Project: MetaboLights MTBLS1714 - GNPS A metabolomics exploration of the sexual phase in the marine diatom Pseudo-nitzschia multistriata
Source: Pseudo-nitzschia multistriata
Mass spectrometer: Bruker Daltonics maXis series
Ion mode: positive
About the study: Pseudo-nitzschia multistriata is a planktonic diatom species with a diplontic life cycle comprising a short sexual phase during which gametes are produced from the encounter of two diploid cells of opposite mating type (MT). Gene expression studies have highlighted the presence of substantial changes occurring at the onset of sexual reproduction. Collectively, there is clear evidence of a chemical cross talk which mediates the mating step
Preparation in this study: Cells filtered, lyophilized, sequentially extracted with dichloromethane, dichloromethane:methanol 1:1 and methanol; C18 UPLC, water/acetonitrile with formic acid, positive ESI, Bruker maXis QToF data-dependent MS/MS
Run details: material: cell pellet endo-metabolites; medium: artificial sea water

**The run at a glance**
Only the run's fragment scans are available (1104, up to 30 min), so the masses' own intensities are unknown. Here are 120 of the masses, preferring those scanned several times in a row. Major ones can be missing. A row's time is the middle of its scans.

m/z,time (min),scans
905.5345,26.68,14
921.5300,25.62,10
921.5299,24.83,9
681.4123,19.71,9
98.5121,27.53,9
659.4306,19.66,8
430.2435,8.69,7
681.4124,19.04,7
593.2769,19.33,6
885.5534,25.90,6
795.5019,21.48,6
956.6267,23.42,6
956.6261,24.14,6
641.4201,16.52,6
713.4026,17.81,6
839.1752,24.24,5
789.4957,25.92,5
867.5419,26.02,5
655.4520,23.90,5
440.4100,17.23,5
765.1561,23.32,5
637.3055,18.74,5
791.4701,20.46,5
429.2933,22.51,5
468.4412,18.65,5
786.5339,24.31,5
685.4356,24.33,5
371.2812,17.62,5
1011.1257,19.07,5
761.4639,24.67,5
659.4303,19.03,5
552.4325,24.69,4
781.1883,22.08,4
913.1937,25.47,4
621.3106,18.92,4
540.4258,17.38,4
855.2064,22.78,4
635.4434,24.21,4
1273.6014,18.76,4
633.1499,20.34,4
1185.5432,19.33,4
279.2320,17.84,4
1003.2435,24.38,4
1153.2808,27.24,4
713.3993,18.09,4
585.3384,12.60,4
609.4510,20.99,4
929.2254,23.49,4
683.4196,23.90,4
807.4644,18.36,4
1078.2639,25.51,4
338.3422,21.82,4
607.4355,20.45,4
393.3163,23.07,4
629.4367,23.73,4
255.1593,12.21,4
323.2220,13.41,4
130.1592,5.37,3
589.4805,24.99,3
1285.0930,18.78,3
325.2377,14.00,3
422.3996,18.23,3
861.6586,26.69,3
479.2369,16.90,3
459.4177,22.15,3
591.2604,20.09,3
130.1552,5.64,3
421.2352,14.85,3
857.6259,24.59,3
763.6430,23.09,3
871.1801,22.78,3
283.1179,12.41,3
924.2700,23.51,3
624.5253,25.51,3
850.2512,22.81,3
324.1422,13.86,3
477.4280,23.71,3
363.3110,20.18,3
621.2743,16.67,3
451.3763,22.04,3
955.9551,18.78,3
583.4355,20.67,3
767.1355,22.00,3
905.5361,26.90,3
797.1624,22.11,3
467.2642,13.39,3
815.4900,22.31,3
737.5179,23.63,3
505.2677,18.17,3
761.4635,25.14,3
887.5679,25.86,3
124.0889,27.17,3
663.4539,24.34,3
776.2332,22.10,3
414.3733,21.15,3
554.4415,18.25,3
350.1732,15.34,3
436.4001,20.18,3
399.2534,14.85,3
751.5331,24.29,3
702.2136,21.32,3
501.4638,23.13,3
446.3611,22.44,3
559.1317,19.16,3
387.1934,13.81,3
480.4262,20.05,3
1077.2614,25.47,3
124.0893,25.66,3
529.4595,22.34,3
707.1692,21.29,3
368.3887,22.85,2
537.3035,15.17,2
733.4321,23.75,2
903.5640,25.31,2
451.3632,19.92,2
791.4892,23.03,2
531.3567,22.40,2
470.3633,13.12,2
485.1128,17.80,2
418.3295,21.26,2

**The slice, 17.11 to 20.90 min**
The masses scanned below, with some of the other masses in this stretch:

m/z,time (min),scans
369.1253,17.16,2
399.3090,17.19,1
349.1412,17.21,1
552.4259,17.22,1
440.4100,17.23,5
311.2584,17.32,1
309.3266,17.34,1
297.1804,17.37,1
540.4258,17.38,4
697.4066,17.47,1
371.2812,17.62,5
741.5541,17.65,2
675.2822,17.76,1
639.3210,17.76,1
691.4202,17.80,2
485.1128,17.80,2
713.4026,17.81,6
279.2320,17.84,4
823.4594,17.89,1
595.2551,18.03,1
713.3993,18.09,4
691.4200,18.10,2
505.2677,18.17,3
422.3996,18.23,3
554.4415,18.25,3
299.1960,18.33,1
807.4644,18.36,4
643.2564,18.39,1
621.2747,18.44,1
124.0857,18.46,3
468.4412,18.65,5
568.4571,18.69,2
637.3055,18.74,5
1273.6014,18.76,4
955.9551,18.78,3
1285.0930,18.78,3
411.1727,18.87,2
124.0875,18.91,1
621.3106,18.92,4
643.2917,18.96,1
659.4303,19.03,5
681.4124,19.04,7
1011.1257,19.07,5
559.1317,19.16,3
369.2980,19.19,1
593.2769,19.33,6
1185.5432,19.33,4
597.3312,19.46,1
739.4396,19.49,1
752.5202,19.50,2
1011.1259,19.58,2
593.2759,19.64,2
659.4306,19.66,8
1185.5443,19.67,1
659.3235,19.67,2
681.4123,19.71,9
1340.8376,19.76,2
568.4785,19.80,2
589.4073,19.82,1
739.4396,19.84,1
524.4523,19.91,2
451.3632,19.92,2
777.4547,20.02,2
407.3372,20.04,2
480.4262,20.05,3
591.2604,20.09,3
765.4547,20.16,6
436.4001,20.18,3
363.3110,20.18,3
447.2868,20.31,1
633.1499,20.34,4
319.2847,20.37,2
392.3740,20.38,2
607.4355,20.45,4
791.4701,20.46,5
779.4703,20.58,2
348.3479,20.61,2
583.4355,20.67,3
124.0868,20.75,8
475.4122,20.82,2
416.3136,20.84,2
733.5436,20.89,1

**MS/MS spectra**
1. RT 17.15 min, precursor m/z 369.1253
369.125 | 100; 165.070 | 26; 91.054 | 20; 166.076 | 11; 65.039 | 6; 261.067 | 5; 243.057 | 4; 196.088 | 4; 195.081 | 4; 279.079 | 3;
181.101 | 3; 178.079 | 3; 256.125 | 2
C21H22O4P+; most likely C21H21O4P as [M+H]+. No structure assigned. (p = 0.95).
Possible structures for C21H21O4P [M+H]+ (probability):
- Tris(4-methylphenyl) phosphate, Cc1ccc(OP(=O)(Oc2ccc(C)cc2)Oc2ccc(C)cc2)cc1 (0.23)
- Tri-o-tolyl phosphate, Cc1ccccc1OP(=O)(Oc1ccccc1C)Oc1ccccc1C (0.16)
- Tri-m-Tolyl Phosphate, Cc1cccc(OP(=O)(Oc2cccc(C)c2)Oc2cccc(C)c2)c1 (0.16)
- something else (0.45)
Fragment ions:
- 65.039 C5H5+
- 91.054 C7H7+
- 165.070 C13H9+
- 178.079 C14H10+•
- 181.101 C14H13+
- 195.081 C14H11O+
- 196.088 C14H12O+•
- 279.079 C14H16O4P+
- 369.125 C21H22O4P+ (precursor)

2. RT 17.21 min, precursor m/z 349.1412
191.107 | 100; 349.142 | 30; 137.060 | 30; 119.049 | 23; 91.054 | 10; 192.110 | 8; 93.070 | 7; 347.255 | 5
Fragments with one fitting formula: 93.070 C7H9+, 91.054 C7H7+. Ranked ion formulas (unconfirmed): C20H22NaO4+, score 0.19; C17H21N2O6+, score 0.12. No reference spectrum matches.

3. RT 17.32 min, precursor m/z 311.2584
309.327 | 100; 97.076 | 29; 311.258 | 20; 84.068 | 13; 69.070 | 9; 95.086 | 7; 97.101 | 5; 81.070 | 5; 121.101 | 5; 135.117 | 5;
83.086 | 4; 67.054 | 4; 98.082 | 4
Composition C19H35O3+; not identified further. Some main peaks are unassigned, so the spectrum may be mixed.

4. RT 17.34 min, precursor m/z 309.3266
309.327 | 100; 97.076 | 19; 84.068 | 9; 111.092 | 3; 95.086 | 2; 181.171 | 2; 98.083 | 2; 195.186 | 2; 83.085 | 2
Tentatively 2-heptadecyl-4,5-dihydro-1H-imidazole, CCCCCCCCCCCCCCCCCC1=NCCN1 or a related isomer (C20H40N2, [M+H]+). (p = 0.68).
Fragment ions:
- 83.085 C6H11+
- 95.086 C7H11+
- 97.076 C5H9N2+
- 111.092 C6H11N2+
- 181.171 C11H21N2+
- 195.186 C12H23N2+
- 309.327 C20H41N2+ (precursor)

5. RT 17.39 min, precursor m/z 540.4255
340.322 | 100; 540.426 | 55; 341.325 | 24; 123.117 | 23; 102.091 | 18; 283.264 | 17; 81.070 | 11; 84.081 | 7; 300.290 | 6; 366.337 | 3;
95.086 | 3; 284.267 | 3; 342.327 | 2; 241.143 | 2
C31H58NO6+; most likely C31H57NO6 as [M+H]+. No structure assigned. (p = 0.80).
Possible structures for C31H57NO6 [M+H]+ (probability):
- CCCCCCCCCCCCCCCC(=O)OCCN1C(C)(C)CC(OC(=O)CCC(=O)O)CC1(C)C (in silico) (0.23)
- something else (0.77)
Fragment ions:
- 81.070 C6H9+
- 84.081 C5H10N+
- 102.091 C5H12NO+
- 123.117 C9H15+
- 283.264 C18H35O2+
- 300.290 C18H38NO2+
- 340.322 C21H42NO2+
- 540.426 C31H58NO6+ (precursor)

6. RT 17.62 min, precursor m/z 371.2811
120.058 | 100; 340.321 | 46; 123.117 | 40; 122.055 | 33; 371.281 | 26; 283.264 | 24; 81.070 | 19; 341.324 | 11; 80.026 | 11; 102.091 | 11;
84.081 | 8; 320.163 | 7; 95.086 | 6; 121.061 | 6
Fragments with one fitting formula: 123.117 C9H15+, 95.086 C7H11+, 84.081 C5H10N+, 81.070 C6H9+. No confident formula. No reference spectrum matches.

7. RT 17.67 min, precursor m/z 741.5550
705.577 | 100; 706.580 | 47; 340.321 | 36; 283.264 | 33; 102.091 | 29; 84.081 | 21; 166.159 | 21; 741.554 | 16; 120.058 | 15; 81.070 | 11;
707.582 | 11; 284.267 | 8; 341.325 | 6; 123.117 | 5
Neutral losses: HCl to 705.577. Fragments with one fitting formula: 166.159 C11H20N+, 123.117 C9H15+, 84.081 C5H10N+, 81.070 C6H9+. Possible markers: 84.081 (lysine or pipecolate immonium). No confident formula. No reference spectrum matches.

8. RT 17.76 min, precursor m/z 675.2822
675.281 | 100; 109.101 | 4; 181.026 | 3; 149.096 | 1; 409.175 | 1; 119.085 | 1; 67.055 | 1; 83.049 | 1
Fragments with one fitting formula: 109.101 C8H13+, 67.055 C5H7+. No confident formula. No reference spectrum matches.

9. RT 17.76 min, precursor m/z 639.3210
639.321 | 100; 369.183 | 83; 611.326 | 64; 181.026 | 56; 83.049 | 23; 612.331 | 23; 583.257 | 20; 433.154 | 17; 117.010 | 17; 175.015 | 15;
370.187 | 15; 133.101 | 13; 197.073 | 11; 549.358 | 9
Neutral losses: CO to 611.326, C4H8 to 583.257. Fragments with one fitting formula: 133.101 C10H13+, 83.049 C5H7O+. No confident formula. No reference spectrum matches.

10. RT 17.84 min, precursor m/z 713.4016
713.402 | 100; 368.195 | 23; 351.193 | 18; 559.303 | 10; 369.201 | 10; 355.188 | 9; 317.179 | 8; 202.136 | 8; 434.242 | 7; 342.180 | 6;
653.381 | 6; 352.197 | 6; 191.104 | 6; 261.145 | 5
Ion formula probably C42H58NaO8+. (p = 0.88).
Fragment ions:
- 191.104 C10H16NaO2+
- 202.136 C14H18O+•
- 261.145 C14H22NaO3+
- 342.180 C19H27NaO4+•
- 351.193 C21H28NaO3+
- 355.188 C20H28NaO4+
- 368.195 C21H29NaO4+•
- 434.242 C26H35NaO4+•
- 559.303 C33H44NaO6+
- 653.381 C40H54NaO6+
- 713.402 C42H58NaO8+ (precursor)

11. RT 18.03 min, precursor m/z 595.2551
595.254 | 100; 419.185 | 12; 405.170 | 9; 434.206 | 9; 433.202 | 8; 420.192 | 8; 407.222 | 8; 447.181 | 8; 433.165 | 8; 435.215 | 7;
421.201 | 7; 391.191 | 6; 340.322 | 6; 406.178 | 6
Ion formula probably C34H35N4O6+. (p = 0.51).
Possible structures for C34H34N4O6 [M+H]+ (probability):
- COC(=O)CCC1=C(C)c2cc3[nH]c(cc4nc(cc5[nH]c(cc1n2)c(CCC(=O)OC)c5C)C(C=O)=C4C)c(C=O)c3C (0.19)
- something else (0.81)
Fragment ions:
- 406.178 C23H24N3O4+
- 420.192 C24H26N3O4+
- 421.201 C26H29O5+
- 434.206 C25H28N3O4+
- 595.254 C34H35N4O6+ (precursor)

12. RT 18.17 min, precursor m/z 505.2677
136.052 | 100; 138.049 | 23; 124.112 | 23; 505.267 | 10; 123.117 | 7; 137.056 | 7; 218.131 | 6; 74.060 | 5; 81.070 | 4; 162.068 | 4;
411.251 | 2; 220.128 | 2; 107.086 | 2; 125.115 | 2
Fragments with one fitting formula: 124.112 C8H14N+, 123.117 C9H15+. No confident formula. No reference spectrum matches.

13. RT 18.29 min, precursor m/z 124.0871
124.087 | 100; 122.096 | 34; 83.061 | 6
Ion formula probably C6H10N3+.

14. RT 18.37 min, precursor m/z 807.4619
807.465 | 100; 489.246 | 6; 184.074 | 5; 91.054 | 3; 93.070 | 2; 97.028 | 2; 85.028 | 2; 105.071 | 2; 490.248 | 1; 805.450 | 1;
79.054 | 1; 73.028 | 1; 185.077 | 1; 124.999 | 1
Fragments with one fitting formula: 105.071 C8H9+, 93.070 C7H9+, 91.054 C7H7+, 85.028 C4H5O2+, 79.054 C6H7+, 73.028 C3H5O2+. Possible markers: 91.054 (benzyl or tropylium). No confident formula. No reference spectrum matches.

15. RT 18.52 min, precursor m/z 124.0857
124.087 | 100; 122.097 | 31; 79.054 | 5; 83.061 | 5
C6H10N3+; most likely C6H9N3 as [M+H]+. No structure assigned.

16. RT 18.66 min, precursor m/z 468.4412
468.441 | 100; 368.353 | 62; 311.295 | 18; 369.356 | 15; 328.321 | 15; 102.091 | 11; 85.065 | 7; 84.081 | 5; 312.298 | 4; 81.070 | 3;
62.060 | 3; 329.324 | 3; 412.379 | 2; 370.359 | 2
Tentatively CCCCCCCCCCCCCCCCCC(=O)OCCN1C(C)(C)CC(O)CC1(C)C or a related isomer (C29H57NO3, [M+H]+). (p = 0.69).
Fragment ions:
- 62.060 C2H8NO+
- 81.070 C6H9+
- 84.081 C5H10N+
- 85.065 C5H9O+
- 102.091 C5H12NO+
- 311.295 C20H39O2+
- 328.321 C20H42NO2+
- 368.353 C23H46NO2+
- 468.441 C29H58NO3+ (precursor)

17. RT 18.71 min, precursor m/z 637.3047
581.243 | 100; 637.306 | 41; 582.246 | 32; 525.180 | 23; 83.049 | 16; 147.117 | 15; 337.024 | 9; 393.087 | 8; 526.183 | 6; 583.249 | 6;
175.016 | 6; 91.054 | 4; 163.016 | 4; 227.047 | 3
Ion formula probably C33H51O8P2+. (p = 0.70).
Fragment ions:
- 83.049 C5H7O+
- 91.054 C7H7+
- 147.117 C11H15+
- 175.016 C6H8O4P+
- 337.024 C11H15O8P2+
- 393.087 C15H23O8P2+
- 525.180 C25H35O8P2+
- 581.243 C29H43O8P2+
- 637.306 C33H51O8P2+ (precursor)

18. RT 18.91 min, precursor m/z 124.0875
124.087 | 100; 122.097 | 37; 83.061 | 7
Ion formula probably C6H10N3+.

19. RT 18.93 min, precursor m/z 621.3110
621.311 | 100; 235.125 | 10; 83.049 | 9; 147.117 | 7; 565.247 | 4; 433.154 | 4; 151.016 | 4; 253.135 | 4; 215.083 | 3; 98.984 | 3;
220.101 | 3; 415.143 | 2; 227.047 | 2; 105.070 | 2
Neutral losses: C4H8 to 565.247. Fragments with one fitting formula: 147.117 C11H15+, 105.070 C8H9+. No confident formula. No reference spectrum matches.

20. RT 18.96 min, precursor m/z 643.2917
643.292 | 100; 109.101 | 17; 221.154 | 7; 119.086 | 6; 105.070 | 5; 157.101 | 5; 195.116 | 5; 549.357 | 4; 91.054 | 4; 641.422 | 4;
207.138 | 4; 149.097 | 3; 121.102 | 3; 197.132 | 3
Fragments with one fitting formula: 157.101 C12H13+, 149.097 C10H13O+, 121.102 C9H13+, 119.086 C9H11+, 109.101 C8H13+, 105.070 C8H9+, 91.054 C7H7+. Possible markers: 91.054 (benzyl or tropylium). Ranked ion formulas (unconfirmed): C38H43O9+, score 0.39. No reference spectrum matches.

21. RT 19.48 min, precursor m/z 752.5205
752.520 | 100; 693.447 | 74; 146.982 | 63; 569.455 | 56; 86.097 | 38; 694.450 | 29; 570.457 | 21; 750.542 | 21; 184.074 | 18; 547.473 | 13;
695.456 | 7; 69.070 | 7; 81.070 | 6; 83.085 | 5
C40H76NNaO8P+; most likely C40H76NO8P as [M+Na]+. No structure assigned. (p = 0.80).
Fragment ions:
- 69.070 C5H9+
- 81.070 C6H9+
- 83.085 C6H11+
- 86.097 C5H12N+
- 146.982 C2H5NaO4P+
- 693.447 C37H67NaO8P+
- 752.520 C40H76NNaO8P+ (precursor)

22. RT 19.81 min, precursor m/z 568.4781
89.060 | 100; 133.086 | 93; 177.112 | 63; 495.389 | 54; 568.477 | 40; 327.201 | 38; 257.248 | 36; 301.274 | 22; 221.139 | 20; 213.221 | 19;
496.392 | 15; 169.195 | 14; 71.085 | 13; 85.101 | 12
C30H66NO8+; most likely C30H62O8 as [M+NH4]+. No structure assigned. (p = 0.99). Likely class: Organooxygen compounds.
Possible structures for C30H62O8 [M+NH4]+ (probability):
- CCCCCCCCCCCCOCCOCCOCCOCCOCCOCCOCCOC(C)(C)C (in silico) (0.11)
- CCCCCCCCCCCCOCCOCCOCCOCCOCCOCCOCCOCCCC (0.06)
- CCCCCCCCCCCCCCCCOCCOCCOCCOCCOCCOCCOCCO (0.04)
- something else (0.79)
Fragment ions:
- 71.085 C5H11+
- 85.101 C6H13+
- 169.195 C12H25+
- 213.221 C14H29O+
- 257.248 C16H33O2+
- 301.274 C18H37O3+
- 327.201 C14H31O8+
- 495.389 C26H55O8+
- 568.477 C30H66NO8+ (precursor)

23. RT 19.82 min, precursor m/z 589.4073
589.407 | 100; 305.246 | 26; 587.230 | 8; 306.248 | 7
Comes out with scan 22, and together they fit one molecule, C30H62O8, as [M+NH4]+ there and [M+K]+ here. The ion is then C30H62KO8+.

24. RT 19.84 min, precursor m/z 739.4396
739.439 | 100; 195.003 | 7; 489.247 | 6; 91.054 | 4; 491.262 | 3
Ion formula probably C41H64NaO10+. This scan alone may not settle the call. (p = 0.75).
Fragment ions:
- 91.054 C7H7+
- 491.262 C25H40NaO8+
- 739.439 C41H64NaO10+ (precursor)

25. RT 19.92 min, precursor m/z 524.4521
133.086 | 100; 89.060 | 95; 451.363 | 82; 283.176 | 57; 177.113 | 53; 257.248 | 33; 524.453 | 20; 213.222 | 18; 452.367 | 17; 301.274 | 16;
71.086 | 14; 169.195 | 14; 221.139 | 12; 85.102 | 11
C28H62NO7+; most likely C28H58O7 as [M+NH4]+. No structure assigned. (p = 0.96).
Possible structures for C28H58O7 [M+NH4]+ (probability):
- CCCCCCCCCCCCOCCOCCOCCOCCOCCOCCOC(C)(C)C (in silico) (0.12)
- something else (0.88)
Fragment ions:
- 71.086 C5H11+
- 85.102 C6H13+
- 169.195 C12H25+
- 213.222 C14H29O+
- 257.248 C16H33O2+
- 283.176 C12H27O7+
- 451.363 C24H51O7+
- 524.453 C28H62NO7+ (precursor)

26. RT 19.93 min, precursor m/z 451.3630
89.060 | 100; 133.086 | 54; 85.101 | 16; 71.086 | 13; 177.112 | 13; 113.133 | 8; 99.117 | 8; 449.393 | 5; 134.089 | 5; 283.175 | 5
Tentatively Hexaethylene glycol monododecyl ether, CCCCCCCCCCCCOCCOCCOCCOCCOCCOCCO or a related isomer (C24H50O7, [M+H]+). (p = 0.55).
Fragment ions:
- 71.086 C5H11+
- 85.101 C6H13+
- 99.117 C7H15+
- 113.133 C8H17+
- 283.175 C12H27O7+

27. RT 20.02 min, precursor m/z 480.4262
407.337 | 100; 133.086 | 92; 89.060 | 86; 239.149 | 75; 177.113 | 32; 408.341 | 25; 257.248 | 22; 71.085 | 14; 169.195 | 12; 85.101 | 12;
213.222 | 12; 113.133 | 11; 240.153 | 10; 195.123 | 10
Tentatively CCCCCCCCCCCCOCCOCCOCCOCCOCCOCCCC or a related isomer (C26H54O6, [M+NH4]+). (p = 0.51). Likely class: Organooxygen compounds.
Fragment ions:
- 71.085 C5H11+
- 85.101 C6H13+
- 113.133 C8H17+
- 169.195 C12H25+
- 195.123 C8H19O5+
- 213.222 C14H29O+
- 239.149 C10H23O6+
- 257.248 C16H33O2+
- 407.337 C22H47O6+

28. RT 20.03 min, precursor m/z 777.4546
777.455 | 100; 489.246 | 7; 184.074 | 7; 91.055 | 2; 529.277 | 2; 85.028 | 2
Fragments with one fitting formula: 91.055 C7H7+, 85.028 C4H5O2+. Possible markers: 91.055 (benzyl or tropylium). No confident formula. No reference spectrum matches.

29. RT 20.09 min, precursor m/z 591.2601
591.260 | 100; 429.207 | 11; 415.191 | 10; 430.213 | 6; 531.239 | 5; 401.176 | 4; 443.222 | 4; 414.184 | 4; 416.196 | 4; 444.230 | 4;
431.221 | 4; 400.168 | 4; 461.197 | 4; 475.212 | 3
Ion formula probably C35H35N4O5+. (p = 0.69). Likely class: Tetrapyrroles and derivatives.
Possible structures for C35H34N4O5 [M+H]+ (probability):
- C=CC1=C(C)c2cc3[nH]c(cc4nc(cc5[nH]c(cc1n2)c(C)c5C(=O)CC(=O)OC)C(CCC(=O)O)=C4C)c(C)c3C=C (0.22)
- C=Cc1c(C)c2cc3nc(c4c5nc(cc6[nH]c(cc1[nH]2)c(C)c6CC)C(C)=C5C(=O)OC(=O)C4)C1(CC1CC(=O)O)C3C (0.03)
- something else (0.75)
Fragment ions:
- 430.213 C26H28N3O3+
- 444.230 C27H30N3O3+
- 461.197 C29H25N4O2+
- 475.212 C30H27N4O2+
- 531.239 C33H31N4O3+
- 591.260 C35H35N4O5+ (precursor)

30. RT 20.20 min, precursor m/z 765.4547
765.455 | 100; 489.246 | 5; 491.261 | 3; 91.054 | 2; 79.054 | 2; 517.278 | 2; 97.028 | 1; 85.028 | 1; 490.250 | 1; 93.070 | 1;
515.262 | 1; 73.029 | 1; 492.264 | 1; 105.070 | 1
Fragments with one fitting formula: 105.070 C8H9+, 93.070 C7H9+, 91.054 C7H7+, 85.028 C4H5O2+, 79.054 C6H7+, 73.029 C3H5O2+. Possible markers: 91.054 (benzyl or tropylium). No confident formula. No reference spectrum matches.

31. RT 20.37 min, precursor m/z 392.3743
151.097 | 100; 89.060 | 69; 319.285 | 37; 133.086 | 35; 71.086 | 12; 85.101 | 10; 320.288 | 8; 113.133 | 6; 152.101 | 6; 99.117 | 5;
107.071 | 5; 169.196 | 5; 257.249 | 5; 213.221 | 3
Tentatively 1-[2-[2-(2-hexoxyethoxy)ethoxy]ethoxy]decane, CCCCCCCCCCOCCOCCOCCOCCCCCC or a related isomer (C22H46O4, [M+NH4]+). (p = 0.51).
Fragment ions:
- 71.086 C5H11+
- 85.101 C6H13+
- 99.117 C7H15+
- 107.071 C4H11O3+
- 113.133 C8H17+
- 151.097 C6H15O4+
- 169.196 C12H25+
- 319.285 C18H39O4+

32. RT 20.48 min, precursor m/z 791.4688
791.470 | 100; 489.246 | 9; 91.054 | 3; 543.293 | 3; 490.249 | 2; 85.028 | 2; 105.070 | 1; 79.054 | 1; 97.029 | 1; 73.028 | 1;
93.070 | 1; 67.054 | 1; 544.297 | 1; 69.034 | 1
Fragments with one fitting formula: 105.070 C8H9+, 97.029 C5H5O2+, 93.070 C7H9+, 91.054 C7H7+, 85.028 C4H5O2+, 79.054 C6H7+, 73.028 C3H5O2+, 69.034 C4H5O+, 67.054 C5H7+. Possible markers: 91.054 (benzyl or tropylium). No confident formula. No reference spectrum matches.

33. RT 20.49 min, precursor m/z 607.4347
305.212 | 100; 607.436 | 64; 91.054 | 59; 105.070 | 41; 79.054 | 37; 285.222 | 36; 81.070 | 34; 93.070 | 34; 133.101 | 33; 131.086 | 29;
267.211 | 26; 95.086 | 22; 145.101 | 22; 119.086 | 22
Ion formula probably C39H59O5+.
Fragment ions:
- 79.054 C6H7+
- 81.070 C6H9+
- 91.054 C7H7+
- 93.070 C7H9+
- 95.086 C7H11+
- 105.070 C8H9+
- 119.086 C9H11+
- 131.086 C10H11+
- 133.101 C10H13+
- 145.101 C11H13+
- 267.211 C20H27+
- 285.222 C20H29O+
- 305.212 C19H29O3+
- 607.436 C39H59O5+ (precursor)

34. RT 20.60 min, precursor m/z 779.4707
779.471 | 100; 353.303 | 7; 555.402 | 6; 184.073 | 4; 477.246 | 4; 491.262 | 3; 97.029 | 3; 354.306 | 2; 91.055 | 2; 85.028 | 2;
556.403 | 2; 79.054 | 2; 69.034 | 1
Fragments with one fitting formula: 97.029 C5H5O2+, 91.055 C7H7+, 85.028 C4H5O2+, 79.054 C6H7+, 69.034 C4H5O+. Possible markers: 91.055 (benzyl or tropylium). No confident formula. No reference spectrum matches.

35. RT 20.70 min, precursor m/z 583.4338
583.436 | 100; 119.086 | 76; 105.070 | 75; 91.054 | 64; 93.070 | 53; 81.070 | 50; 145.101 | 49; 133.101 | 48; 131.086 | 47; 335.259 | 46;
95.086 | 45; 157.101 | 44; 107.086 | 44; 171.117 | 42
Ion formula probably C37H59O5+.
Fragment ions:
- 81.070 C6H9+
- 91.054 C7H7+
- 93.070 C7H9+
- 95.086 C7H11+
- 105.070 C8H9+
- 107.086 C8H11+
- 119.086 C9H11+
- 131.086 C10H11+
- 133.101 C10H13+
- 145.101 C11H13+
- 157.101 C12H13+
- 171.117 C13H15+
- 335.259 C21H35O3+
- 583.436 C37H59O5+ (precursor)

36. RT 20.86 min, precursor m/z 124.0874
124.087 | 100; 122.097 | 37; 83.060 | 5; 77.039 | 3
Ion formula probably C6H10N3+.

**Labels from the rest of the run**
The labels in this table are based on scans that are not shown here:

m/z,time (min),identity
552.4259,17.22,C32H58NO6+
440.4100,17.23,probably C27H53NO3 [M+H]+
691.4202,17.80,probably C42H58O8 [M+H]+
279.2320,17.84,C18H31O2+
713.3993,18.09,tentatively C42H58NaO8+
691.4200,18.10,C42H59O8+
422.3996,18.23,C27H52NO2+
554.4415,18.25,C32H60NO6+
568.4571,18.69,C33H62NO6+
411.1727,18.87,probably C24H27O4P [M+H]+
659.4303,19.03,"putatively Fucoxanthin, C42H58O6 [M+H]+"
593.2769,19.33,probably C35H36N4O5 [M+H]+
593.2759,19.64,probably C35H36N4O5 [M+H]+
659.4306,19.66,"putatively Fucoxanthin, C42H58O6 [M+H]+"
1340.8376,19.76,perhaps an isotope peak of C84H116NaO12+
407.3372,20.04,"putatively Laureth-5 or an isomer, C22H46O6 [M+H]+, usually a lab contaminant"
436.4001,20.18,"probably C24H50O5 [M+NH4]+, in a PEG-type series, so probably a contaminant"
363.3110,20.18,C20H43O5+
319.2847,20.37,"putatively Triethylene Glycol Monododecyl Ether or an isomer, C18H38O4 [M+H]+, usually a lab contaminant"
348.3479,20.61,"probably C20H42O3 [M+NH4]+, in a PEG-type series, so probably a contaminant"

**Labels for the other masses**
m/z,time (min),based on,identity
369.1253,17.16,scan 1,probably C21H21O4P [M+H]+
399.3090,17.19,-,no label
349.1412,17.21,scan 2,no label
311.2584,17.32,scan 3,probably C19H35O3+ (the spectrum may be mixed)
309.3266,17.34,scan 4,"tentatively 2-heptadecyl-4,5-dihydro-1H-imidazole or an isomer, C20H40N2 [M+H]+, usually a lab contaminant"
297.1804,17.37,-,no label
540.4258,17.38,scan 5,probably C31H57NO6 [M+H]+
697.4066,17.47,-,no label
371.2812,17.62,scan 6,no label
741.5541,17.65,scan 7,no label
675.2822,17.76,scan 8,no label
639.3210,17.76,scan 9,no label
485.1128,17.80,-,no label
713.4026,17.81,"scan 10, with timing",probably [M+Na]+ of the molecule that gives 691.4202 (C42H58O8)
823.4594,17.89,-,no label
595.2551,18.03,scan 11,tentatively C34H35N4O6+
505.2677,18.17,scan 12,no label
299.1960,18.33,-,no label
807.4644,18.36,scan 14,no label
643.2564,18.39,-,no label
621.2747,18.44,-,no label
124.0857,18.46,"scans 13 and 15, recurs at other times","probably C6H9N3 [M+H]+ (perhaps background, or a peak's tail)"
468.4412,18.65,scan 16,"tentatively CCCCCCCCCCCCCCCCCC(=O)OCCN1C(C)(C)CC(O)CC1(C)C or an isomer, C29H57NO3 [M+H]+, usually a lab contaminant"
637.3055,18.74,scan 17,tentatively C33H51O8P2+
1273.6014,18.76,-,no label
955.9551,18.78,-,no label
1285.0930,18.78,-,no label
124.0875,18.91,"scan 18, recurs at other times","tentatively C6H10N3+ (perhaps background, or a peak's tail)"
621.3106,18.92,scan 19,no label
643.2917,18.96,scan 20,no label
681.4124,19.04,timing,probably [M+Na]+ of the molecule that gives 659.4303 (putatively Fucoxanthin)
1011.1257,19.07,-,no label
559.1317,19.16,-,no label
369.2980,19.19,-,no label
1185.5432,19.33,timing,probably [2M+H]+ of the molecule that gives 593.2769 (C35H36N4O5)
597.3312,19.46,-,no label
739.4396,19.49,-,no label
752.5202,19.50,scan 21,probably C40H76NO8P [M+Na]+
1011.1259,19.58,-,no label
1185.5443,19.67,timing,probably [2M+H]+ of the molecule that gives 593.2759 (C35H36N4O5)
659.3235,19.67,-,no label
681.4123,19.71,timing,probably [M+Na]+ of the molecule that gives 659.4306 (putatively Fucoxanthin)
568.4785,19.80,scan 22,"probably C30H62O8 [M+NH4]+, in a PEG-type series, so probably a contaminant"
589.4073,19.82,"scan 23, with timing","probably [M+K]+ of the molecule that gives 568.4785 (C30H62O8), in a PEG-type series, so probably a contaminant"
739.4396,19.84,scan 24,tentatively C41H64NaO10+
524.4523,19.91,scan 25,"probably C28H58O7 [M+NH4]+, in a PEG-type series, so probably a contaminant"
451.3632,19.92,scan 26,"tentatively Hexaethylene glycol monododecyl ether or an isomer, C24H50O7 [M+H]+, usually a lab contaminant"
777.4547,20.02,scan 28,no label
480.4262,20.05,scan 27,"tentatively CCCCCCCCCCCCOCCOCCOCCOCCOCCOCCCC or an isomer, C26H54O6 [M+NH4]+, usually a lab contaminant"
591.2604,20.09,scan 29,tentatively C35H35N4O5+
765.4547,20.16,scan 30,no label
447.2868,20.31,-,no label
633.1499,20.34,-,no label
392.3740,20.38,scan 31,"tentatively 1-[2-[2-(2-hexoxyethoxy)ethoxy]ethoxy]decane or an isomer, C22H46O4 [M+NH4]+, usually a lab contaminant"
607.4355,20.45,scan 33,tentatively C39H59O5+
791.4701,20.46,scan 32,no label
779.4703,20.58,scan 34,no label
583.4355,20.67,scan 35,tentatively C37H59O5+
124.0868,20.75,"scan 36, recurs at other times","tentatively C6H10N3+ (perhaps background, or a peak's tail)"
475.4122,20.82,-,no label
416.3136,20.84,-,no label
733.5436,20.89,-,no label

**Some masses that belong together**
- At 17.80 min, 2 masses probably come from one molecule, C42H58O8: 691.4202 [M+H]+ and 713.4026 [M+Na]+.
- At 19.03 min, 2 masses probably come from one molecule, putatively Fucoxanthin (C42H58O6): 659.4303 [M+H]+ and 681.4124 [M+Na]+.
- At 19.33 min, 2 masses probably come from one molecule, C35H36N4O5: 593.2769 [M+H]+ and 1185.5432 [2M+H]+.
- At 19.64 min, 2 masses probably come from one molecule, C35H36N4O5: 593.2759 [M+H]+ and 1185.5443 [2M+H]+.
- At 19.66 min, 2 masses probably come from one molecule, putatively Fucoxanthin (C42H58O6): 659.4306 [M+H]+ and 681.4123 [M+Na]+.
- At 19.80 min, 2 masses probably come from one molecule, C30H62O8, in a PEG-type series, so probably a contaminant: 568.4785 [M+NH4]+ and 589.4073 [M+K]+.